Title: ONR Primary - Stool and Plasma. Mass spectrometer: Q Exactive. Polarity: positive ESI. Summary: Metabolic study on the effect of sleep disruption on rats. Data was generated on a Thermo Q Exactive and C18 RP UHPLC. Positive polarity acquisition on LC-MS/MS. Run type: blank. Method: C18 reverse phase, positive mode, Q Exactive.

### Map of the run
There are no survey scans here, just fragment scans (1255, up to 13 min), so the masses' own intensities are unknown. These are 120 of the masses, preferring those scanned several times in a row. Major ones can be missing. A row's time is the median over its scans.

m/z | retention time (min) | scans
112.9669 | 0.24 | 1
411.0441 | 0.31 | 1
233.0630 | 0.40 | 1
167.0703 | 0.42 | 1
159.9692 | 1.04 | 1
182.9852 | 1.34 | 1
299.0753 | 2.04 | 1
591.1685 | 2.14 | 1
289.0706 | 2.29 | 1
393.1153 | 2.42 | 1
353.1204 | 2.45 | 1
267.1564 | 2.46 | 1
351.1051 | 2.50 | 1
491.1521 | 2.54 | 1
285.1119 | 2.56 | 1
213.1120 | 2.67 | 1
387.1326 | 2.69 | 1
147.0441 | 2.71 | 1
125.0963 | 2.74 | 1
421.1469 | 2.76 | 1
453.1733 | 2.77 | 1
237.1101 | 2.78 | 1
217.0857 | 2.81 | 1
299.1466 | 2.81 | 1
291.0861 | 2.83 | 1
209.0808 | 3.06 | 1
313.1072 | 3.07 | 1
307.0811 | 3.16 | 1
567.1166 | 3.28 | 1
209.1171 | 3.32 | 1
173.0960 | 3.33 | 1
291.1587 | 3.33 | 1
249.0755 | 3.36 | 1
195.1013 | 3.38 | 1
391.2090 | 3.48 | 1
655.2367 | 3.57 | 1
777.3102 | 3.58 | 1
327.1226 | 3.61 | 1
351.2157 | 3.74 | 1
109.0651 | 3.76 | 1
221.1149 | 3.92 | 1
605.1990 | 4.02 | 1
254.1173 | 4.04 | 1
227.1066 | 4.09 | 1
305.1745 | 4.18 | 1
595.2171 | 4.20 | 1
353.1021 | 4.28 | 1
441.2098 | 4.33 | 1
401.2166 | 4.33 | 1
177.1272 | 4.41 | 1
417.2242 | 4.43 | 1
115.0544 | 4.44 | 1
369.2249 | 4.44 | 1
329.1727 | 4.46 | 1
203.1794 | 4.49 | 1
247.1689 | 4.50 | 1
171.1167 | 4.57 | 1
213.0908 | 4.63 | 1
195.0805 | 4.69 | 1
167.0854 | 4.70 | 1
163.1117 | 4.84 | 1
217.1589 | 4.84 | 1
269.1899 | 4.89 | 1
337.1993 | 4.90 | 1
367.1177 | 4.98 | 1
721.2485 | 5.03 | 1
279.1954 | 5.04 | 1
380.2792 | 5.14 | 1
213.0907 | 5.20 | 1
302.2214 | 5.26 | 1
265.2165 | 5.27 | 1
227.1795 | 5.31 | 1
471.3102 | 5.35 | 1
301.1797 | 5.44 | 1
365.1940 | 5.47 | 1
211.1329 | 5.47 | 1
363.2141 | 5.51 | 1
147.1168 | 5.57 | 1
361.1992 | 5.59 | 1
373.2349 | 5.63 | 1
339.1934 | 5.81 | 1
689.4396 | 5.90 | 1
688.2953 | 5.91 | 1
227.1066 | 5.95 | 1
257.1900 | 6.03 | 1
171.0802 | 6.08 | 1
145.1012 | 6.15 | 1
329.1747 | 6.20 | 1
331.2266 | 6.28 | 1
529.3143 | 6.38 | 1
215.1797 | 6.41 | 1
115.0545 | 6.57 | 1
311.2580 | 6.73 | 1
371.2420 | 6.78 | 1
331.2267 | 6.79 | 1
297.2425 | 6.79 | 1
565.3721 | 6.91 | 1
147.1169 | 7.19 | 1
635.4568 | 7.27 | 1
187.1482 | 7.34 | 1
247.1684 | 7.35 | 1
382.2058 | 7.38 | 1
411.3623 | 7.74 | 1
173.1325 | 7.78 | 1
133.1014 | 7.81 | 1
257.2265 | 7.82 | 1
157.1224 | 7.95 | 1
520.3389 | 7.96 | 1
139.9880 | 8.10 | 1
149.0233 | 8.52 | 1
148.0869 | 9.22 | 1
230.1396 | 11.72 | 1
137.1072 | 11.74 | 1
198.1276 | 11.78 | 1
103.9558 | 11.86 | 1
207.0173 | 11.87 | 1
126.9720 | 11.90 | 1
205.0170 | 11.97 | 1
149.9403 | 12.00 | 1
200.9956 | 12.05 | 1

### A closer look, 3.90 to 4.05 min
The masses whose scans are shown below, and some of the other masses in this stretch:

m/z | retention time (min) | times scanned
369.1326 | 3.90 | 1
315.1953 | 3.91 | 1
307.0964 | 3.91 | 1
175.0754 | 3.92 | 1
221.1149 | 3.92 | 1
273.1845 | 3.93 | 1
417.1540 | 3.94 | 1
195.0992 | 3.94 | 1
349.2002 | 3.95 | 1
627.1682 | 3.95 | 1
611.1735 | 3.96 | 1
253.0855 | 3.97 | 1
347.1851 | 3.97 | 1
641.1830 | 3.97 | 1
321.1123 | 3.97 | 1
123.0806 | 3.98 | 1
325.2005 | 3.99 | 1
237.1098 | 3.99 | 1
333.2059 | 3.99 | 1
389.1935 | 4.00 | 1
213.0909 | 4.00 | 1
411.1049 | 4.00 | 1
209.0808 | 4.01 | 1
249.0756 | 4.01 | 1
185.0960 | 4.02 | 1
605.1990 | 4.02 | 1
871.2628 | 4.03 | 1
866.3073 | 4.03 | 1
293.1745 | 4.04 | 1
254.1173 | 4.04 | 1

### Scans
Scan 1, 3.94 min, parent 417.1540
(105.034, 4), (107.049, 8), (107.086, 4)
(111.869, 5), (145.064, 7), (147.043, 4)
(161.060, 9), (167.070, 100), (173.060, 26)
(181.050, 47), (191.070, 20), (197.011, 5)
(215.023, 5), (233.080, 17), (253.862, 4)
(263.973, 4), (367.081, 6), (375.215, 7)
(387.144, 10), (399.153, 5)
Tentatively Ciwujiatone, COc1cc(C(=O)C2COC(c3cc(OC)c(O)c(OC)c3)C2CO)cc(OC)c1O (C22H26O9, [M+H-H2O]+). Confidence 0.57.
Chance of each structure for C22H26O9 [M+H-H2O]+:
  57% Ciwujiatone, COc1cc(C(=O)C2COC(c3cc(OC)c(O)c(OC)c3)C2CO)cc(OC)c1O
  3% COc1cc(C2OCC3C2COC3(O)c2cc(OC)c(O)c(OC)c2)cc(OC)c1O (in silico)
  40% none of these
Assigned peaks:
  105.034 = C7H5O+
  107.049 = C7H7O+
  107.086 = C8H11+
  145.064 = C10H9O+
  161.060 = C10H9O2+
  167.070 = C9H11O3+
  173.060 = C11H9O2+
  181.050 = C9H9O4+
  191.070 = C11H11O3+
  233.080 = C13H13O4+
  387.144 = C21H23O7+

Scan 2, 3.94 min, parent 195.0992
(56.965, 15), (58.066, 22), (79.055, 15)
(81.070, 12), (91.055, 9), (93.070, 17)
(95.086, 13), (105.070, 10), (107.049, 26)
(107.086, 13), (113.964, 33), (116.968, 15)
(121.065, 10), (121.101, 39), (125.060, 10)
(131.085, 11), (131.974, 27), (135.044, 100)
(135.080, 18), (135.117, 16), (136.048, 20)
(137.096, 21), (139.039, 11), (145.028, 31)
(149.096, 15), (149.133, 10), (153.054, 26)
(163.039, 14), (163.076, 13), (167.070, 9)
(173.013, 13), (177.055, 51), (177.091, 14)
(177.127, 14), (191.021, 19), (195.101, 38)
Tentative composition C9H16NaO3+. This spectrum alone may not be enough to confirm it.

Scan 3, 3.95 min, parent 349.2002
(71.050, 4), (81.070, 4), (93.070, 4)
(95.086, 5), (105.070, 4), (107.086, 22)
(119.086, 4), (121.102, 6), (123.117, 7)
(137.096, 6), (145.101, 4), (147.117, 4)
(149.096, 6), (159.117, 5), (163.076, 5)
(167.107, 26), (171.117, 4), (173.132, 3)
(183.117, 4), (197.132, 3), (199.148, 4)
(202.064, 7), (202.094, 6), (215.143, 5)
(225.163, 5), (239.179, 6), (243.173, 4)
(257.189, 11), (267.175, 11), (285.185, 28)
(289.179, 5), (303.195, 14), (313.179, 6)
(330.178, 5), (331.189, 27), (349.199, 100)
Precursor loses H2O to 331.189, 2 H2O to 313.179, CH2O2 to 303.195, CH2O2 + H2O to 285.185. Fragments with one fitting formula: 173.132 C13H17+, 171.117 C13H15+, 159.117 C12H15+, 149.096 C10H13O+, 147.117 C11H15+, 145.101 C11H13+, 137.096 C9H13O+, 123.117 C9H15+, 121.102 C9H13+, 119.086 C9H11+, 107.086 C8H11+, 105.070 C8H9+, 95.086 C7H11+, 93.070 C7H9+, 81.070 C6H9+.

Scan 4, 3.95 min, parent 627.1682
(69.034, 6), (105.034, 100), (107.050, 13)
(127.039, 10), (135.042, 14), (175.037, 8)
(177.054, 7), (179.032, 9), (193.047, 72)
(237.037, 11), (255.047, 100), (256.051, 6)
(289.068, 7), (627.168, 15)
Tentative composition C29H32NaO14+. Confidence 0.53.
Assigned peaks:
  69.034 = C4H5O+
  105.034 = C7H5O+
  107.050 = C7H7O+
  127.039 = C6H7O3+
  135.042 = C6H8NaO2+
  175.037 = C8H8NaO3+
  177.054 = C10H9O3+
  179.032 = C7H8NaO4+
  193.047 = C8H10NaO4+
  237.037 = C9H10NaO6+
  255.047 = C9H12NaO7+
  289.068 = C13H14NaO6+
  627.168 = C29H32NaO14+ precursor

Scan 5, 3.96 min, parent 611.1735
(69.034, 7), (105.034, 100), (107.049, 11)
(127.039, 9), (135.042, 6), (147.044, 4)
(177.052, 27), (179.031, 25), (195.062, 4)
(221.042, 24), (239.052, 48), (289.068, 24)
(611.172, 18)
C29H32NaO13+; most likely C29H32O13 as [M+Na]+. No structure assigned. Confidence 0.97.
Assigned peaks:
  69.034 = C4H5O+
  105.034 = C7H5O+
  107.049 = C7H7O+
  127.039 = C6H7O3+
  135.042 = C6H8NaO2+
  147.044 = C9H7O2+
  177.052 = C8H10NaO3+
  179.031 = C7H8NaO4+
  195.062 = C8H12NaO4+
  221.042 = C9H10NaO5+
  239.052 = C9H12NaO6+
  289.068 = C13H14NaO6+
  611.172 = C29H32NaO13+ precursor

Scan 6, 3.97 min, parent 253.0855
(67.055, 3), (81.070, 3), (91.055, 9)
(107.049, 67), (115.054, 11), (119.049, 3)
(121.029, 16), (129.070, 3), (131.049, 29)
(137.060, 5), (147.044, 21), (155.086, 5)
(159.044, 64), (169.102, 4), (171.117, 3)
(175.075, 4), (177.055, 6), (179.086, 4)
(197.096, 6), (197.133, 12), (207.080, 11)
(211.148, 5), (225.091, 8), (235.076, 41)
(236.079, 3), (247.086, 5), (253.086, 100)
C16H13O3+; most likely C16H12O3 as [M+H]+. No structure assigned. Confidence 0.93.
Chance of each structure for C16H12O3 [M+H]+:
  10% 3-[(4-hydroxyphenyl)methylidene]chromen-4-one, O=C1C(=Cc2ccc(O)cc2)COc2ccccc21
  90% none of these
Assigned peaks:
  67.055 = C5H7+
  91.055 = C7H7+
  107.049 = C7H7O+
  115.054 = C9H7+
  119.049 = C8H7O+
  121.029 = C7H5O2+
  129.070 = C10H9+
  131.049 = C9H7O+
  137.060 = C8H9O2+
  147.044 = C9H7O2+
  155.086 = C12H11+
  159.044 = C10H7O2+
  169.102 = C13H13+
  177.055 = C10H9O3+
  179.086 = C14H11+
  197.096 = C14H13O+
  207.080 = C15H11O+
  225.091 = C15H13O2+
  235.076 = C16H11O2+
  253.086 = C16H13O3+ precursor

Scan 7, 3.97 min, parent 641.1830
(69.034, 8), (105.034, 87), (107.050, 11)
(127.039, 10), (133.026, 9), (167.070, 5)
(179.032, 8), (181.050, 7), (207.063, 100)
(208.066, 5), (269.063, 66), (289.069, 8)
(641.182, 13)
Ranked ion formulas (unconfirmed): C30H34NaO14+ 0.18. Fragments with one fitting formula: 127.039 C6H7O3+, 107.050 C7H7O+.

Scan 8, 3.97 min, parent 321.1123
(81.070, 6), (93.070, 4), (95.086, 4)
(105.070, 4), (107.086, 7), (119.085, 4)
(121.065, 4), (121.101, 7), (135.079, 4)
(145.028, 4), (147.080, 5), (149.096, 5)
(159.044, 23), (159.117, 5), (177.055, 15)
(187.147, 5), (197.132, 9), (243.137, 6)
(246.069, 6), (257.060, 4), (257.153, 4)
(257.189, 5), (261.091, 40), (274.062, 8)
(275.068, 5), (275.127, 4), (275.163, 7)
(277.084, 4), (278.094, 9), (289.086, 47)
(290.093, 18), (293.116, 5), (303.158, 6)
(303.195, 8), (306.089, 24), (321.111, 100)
The ion is C20H17O4+. Confidence 1.00.
Chance of each structure:
  22% Demethoxycurcumin, COc1cc(C=CC(=O)CC(=O)C=Cc2ccc(O)cc2)ccc1O as [M+H-H2O]+
  8% Betulinan A, COC1=C(c2ccccc2)C(=O)C(OC)=C(c2ccccc2)C1=O as [M+H]+
  3% COC(=O)C=Cc1ccc(OC(=O)C=Cc2ccccc2)c(OC)c1 as [M+H-H2O]+
  67% none of these
Assigned peaks:
  81.070 = C6H9+
  93.070 = C7H9+
  105.070 = C8H9+
  107.086 = C8H11+
  119.085 = C9H11+
  121.065 = C8H9O+
  145.028 = C9H5O2+
  147.080 = C10H11O+
  159.044 = C10H7O2+
  177.055 = C10H9O3+
  246.069 = C17H10O2+•
  261.091 = C18H13O2+
  278.094 = C18H14O3+•
  289.086 = C19H13O3+
  306.089 = C19H14O4+•
  321.111 = C20H17O4+ precursor

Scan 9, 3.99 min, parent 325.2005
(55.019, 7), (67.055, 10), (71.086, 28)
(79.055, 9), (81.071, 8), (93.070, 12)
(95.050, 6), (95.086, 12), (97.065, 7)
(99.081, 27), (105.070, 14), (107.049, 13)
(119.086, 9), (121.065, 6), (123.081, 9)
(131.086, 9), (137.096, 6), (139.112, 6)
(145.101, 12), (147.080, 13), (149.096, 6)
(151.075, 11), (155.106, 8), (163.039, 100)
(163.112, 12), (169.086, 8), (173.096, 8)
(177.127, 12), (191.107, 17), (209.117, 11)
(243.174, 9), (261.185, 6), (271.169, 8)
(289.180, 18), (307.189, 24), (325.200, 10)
Tentative composition C18H29O5+. Confidence 0.89.
Assigned peaks:
  55.019 = C3H3O+
  67.055 = C5H7+
  71.086 = C5H11+
  79.055 = C6H7+
  81.071 = C6H9+
  93.070 = C7H9+
  95.050 = C6H7O+
  95.086 = C7H11+
  97.065 = C6H9O+
  99.081 = C6H11O+
  105.070 = C8H9+
  107.049 = C7H7O+
  119.086 = C9H11+
  121.065 = C8H9O+
  123.081 = C8H11O+
  131.086 = C10H11+
  137.096 = C9H13O+
  139.112 = C9H15O+
  145.101 = C11H13+
  147.080 = C10H11O+
  149.096 = C10H13O+
  151.075 = C9H11O2+
  155.106 = C9H15O2+
  163.039 = C9H7O3+
  163.112 = C11H15O+
  169.086 = C9H13O3+
  173.096 = C12H13O+
  177.127 = C12H17O+
  191.107 = C12H15O2+
  209.117 = C12H17O3+
  243.174 = C17H23O+
  261.185 = C17H25O2+
  271.169 = C18H23O2+
  289.180 = C18H25O3+
  325.200 = C18H29O5+ precursor

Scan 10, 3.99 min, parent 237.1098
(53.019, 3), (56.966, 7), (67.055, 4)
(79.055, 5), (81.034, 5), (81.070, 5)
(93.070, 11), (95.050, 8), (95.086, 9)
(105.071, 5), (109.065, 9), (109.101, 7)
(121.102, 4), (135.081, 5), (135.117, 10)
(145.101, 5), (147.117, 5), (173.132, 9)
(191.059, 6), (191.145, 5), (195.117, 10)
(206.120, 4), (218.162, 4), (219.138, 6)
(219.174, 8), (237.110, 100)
Tentative composition C11H18NaO4+. This spectrum alone may not be enough to confirm it. Confidence 0.68.
Assigned peaks:
  67.055 = C5H7+
  79.055 = C6H7+
  81.034 = C5H5O+
  81.070 = C6H9+
  93.070 = C7H9+
  95.050 = C6H7O+
  95.086 = C7H11+
  105.071 = C8H9+
  109.065 = C7H9O+
  109.101 = C8H13+
  121.102 = C9H13+
  135.081 = C9H11O+
  135.117 = C10H15+
  145.101 = C11H13+
  237.110 = C11H18NaO4+ precursor

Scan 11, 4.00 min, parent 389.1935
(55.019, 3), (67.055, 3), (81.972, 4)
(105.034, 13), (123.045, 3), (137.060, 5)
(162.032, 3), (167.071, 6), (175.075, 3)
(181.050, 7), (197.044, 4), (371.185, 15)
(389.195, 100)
Tentative composition C20H30NaO6+. Confidence 0.75.
Assigned peaks:
  55.019 = C3H3O+
  67.055 = C5H7+
  105.034 = C7H5O+
  123.045 = C7H7O2+
  137.060 = C8H9O2+
  162.032 = C9H6O3+•
  167.071 = C9H11O3+
  175.075 = C11H11O2+
  181.050 = C9H9O4+
  389.195 = C20H30NaO6+ precursor

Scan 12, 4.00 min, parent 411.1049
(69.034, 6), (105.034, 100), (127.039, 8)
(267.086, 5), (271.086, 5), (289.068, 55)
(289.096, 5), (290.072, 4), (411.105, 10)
C20H20NaO8+; most likely C20H20O8 as [M+Na]+. No structure assigned. Confidence 0.98.
Assigned peaks:
  69.034 = C4H5O+
  105.034 = C7H5O+
  127.039 = C6H7O3+
  289.068 = C13H14NaO6+
  411.105 = C20H20NaO8+ precursor

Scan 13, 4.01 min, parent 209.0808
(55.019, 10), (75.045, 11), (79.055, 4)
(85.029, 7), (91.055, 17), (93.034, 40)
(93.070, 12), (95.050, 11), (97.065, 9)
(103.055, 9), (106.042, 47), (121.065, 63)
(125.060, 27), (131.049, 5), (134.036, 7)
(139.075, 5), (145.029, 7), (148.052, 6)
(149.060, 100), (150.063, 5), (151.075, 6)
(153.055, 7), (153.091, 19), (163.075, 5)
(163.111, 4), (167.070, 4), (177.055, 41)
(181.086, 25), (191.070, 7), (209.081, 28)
The ion is C11H13O4+. Confidence 1.00.
Assigned peaks:
  55.019 = C3H3O+
  75.045 = C3H7O2+
  79.055 = C6H7+
  85.029 = C4H5O2+
  91.055 = C7H7+
  93.034 = C6H5O+
  93.070 = C7H9+
  95.050 = C6H7O+
  97.065 = C6H9O+
  103.055 = C8H7+
  106.042 = C7H6O+•
  121.065 = C8H9O+
  125.060 = C7H9O2+
  131.049 = C9H7O+
  139.075 = C8H11O2+
  145.029 = C9H5O2+
  149.060 = C9H9O2+
  151.075 = C9H11O2+
  153.055 = C8H9O3+
  153.091 = C9H13O2+
  163.075 = C10H11O2+
  167.070 = C9H11O3+
  177.055 = C10H9O3+
  181.086 = C10H13O3+
  191.070 = C11H11O3+
  209.081 = C11H13O4+ precursor

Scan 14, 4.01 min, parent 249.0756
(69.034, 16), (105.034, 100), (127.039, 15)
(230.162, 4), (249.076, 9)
The ion is C13H13O5+. Confidence 1.00.
Chance of each structure:
  12% O=C(OC1C2OCC(O2)C2OC21)c1ccccc1 as [M+H]+
  12% O=C(OC1COC2C(=O)COC12)c1ccccc1 as [M+H]+
  5% O=C(OC1C(O)C2COC(O2)C1O)c1ccccc1 as [M+H-H2O]+
  3% O=C(OC1C2COC(O2)C2OC12)c1ccccc1 as [M+H]+ (in silico)
  68% none of these
Assigned peaks:
  69.034 = C4H5O+
  105.034 = C7H5O+
  127.039 = C6H7O3+
  249.076 = C13H13O5+ precursor

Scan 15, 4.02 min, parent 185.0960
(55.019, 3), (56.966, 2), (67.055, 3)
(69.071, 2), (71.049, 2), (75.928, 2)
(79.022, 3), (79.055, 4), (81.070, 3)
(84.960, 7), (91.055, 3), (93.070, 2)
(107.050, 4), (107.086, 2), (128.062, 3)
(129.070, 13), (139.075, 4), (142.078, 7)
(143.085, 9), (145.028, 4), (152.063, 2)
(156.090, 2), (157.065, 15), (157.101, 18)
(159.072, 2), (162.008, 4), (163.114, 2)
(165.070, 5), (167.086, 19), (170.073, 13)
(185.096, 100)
The ion is C13H13O+. Confidence 1.00.
Assigned peaks:
  55.019 = C3H3O+
  67.055 = C5H7+
  69.071 = C5H9+
  71.049 = C4H7O+
  79.055 = C6H7+
  81.070 = C6H9+
  91.055 = C7H7+
  93.070 = C7H9+
  107.050 = C7H7O+
  128.062 = C10H8+•
  129.070 = C10H9+
  142.078 = C11H10+•
  143.085 = C11H11+
  152.063 = C12H8+•
  157.065 = C11H9O+
  157.101 = C12H13+
  167.086 = C13H11+
  170.073 = C12H10O+•
  185.096 = C13H13O+ precursor

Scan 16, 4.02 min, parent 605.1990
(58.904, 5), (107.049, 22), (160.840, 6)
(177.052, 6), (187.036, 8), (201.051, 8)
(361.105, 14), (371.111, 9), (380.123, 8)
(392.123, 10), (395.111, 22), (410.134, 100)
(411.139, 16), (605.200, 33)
C31H34NaO11+; most likely C31H34O11 as [M+Na]+. No structure assigned. Confidence 0.96. Likely class: 2-arylbenzofuran flavonoids.
Chance of each structure for C31H34O11 [M+Na]+:
  18% COc1cc(C(=O)C(CO)Oc2c(OC)cc(C3Oc4c(OC)cc(C=CCO)cc4C3CO)cc2OC)ccc1O (in silico)
  82% none of these
Assigned peaks:
  107.049 = C7H7O+
  177.052 = C8H10NaO3+
  361.105 = C20H18NaO5+
  371.111 = C18H20NaO7+
  395.111 = C20H20NaO7+
  410.134 = C21H23NaO7+•
  605.200 = C31H34NaO11+ precursor

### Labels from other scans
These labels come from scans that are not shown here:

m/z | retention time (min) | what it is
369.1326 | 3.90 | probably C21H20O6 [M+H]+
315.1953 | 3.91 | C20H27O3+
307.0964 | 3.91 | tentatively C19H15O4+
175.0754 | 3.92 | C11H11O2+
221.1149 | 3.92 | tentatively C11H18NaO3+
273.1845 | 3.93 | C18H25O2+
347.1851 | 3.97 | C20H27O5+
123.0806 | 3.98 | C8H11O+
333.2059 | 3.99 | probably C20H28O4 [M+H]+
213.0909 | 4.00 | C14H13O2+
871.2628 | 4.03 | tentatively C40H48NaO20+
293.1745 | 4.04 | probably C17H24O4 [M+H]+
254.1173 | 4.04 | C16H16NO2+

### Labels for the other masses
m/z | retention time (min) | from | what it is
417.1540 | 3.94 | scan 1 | tentatively Ciwujiatone, C22H26O9 [M+H-H2O]+
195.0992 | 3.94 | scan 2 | tentatively C9H16NaO3+
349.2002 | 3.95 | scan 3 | unknown
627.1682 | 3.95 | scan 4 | tentatively C29H32NaO14+
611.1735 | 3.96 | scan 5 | probably C29H32O13 [M+Na]+
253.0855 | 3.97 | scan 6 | probably C16H12O3 [M+H]+
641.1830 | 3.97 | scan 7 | unknown
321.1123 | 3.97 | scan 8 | C20H17O4+
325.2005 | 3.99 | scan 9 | tentatively C18H29O5+
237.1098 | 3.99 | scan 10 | tentatively C11H18NaO4+
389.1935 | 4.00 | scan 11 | tentatively C20H30NaO6+
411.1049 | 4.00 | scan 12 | probably C20H20O8 [M+Na]+
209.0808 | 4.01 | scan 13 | C11H13O4+
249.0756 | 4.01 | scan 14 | C13H13O5+
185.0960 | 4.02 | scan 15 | C13H13O+
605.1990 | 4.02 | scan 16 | probably C31H34O11 [M+Na]+
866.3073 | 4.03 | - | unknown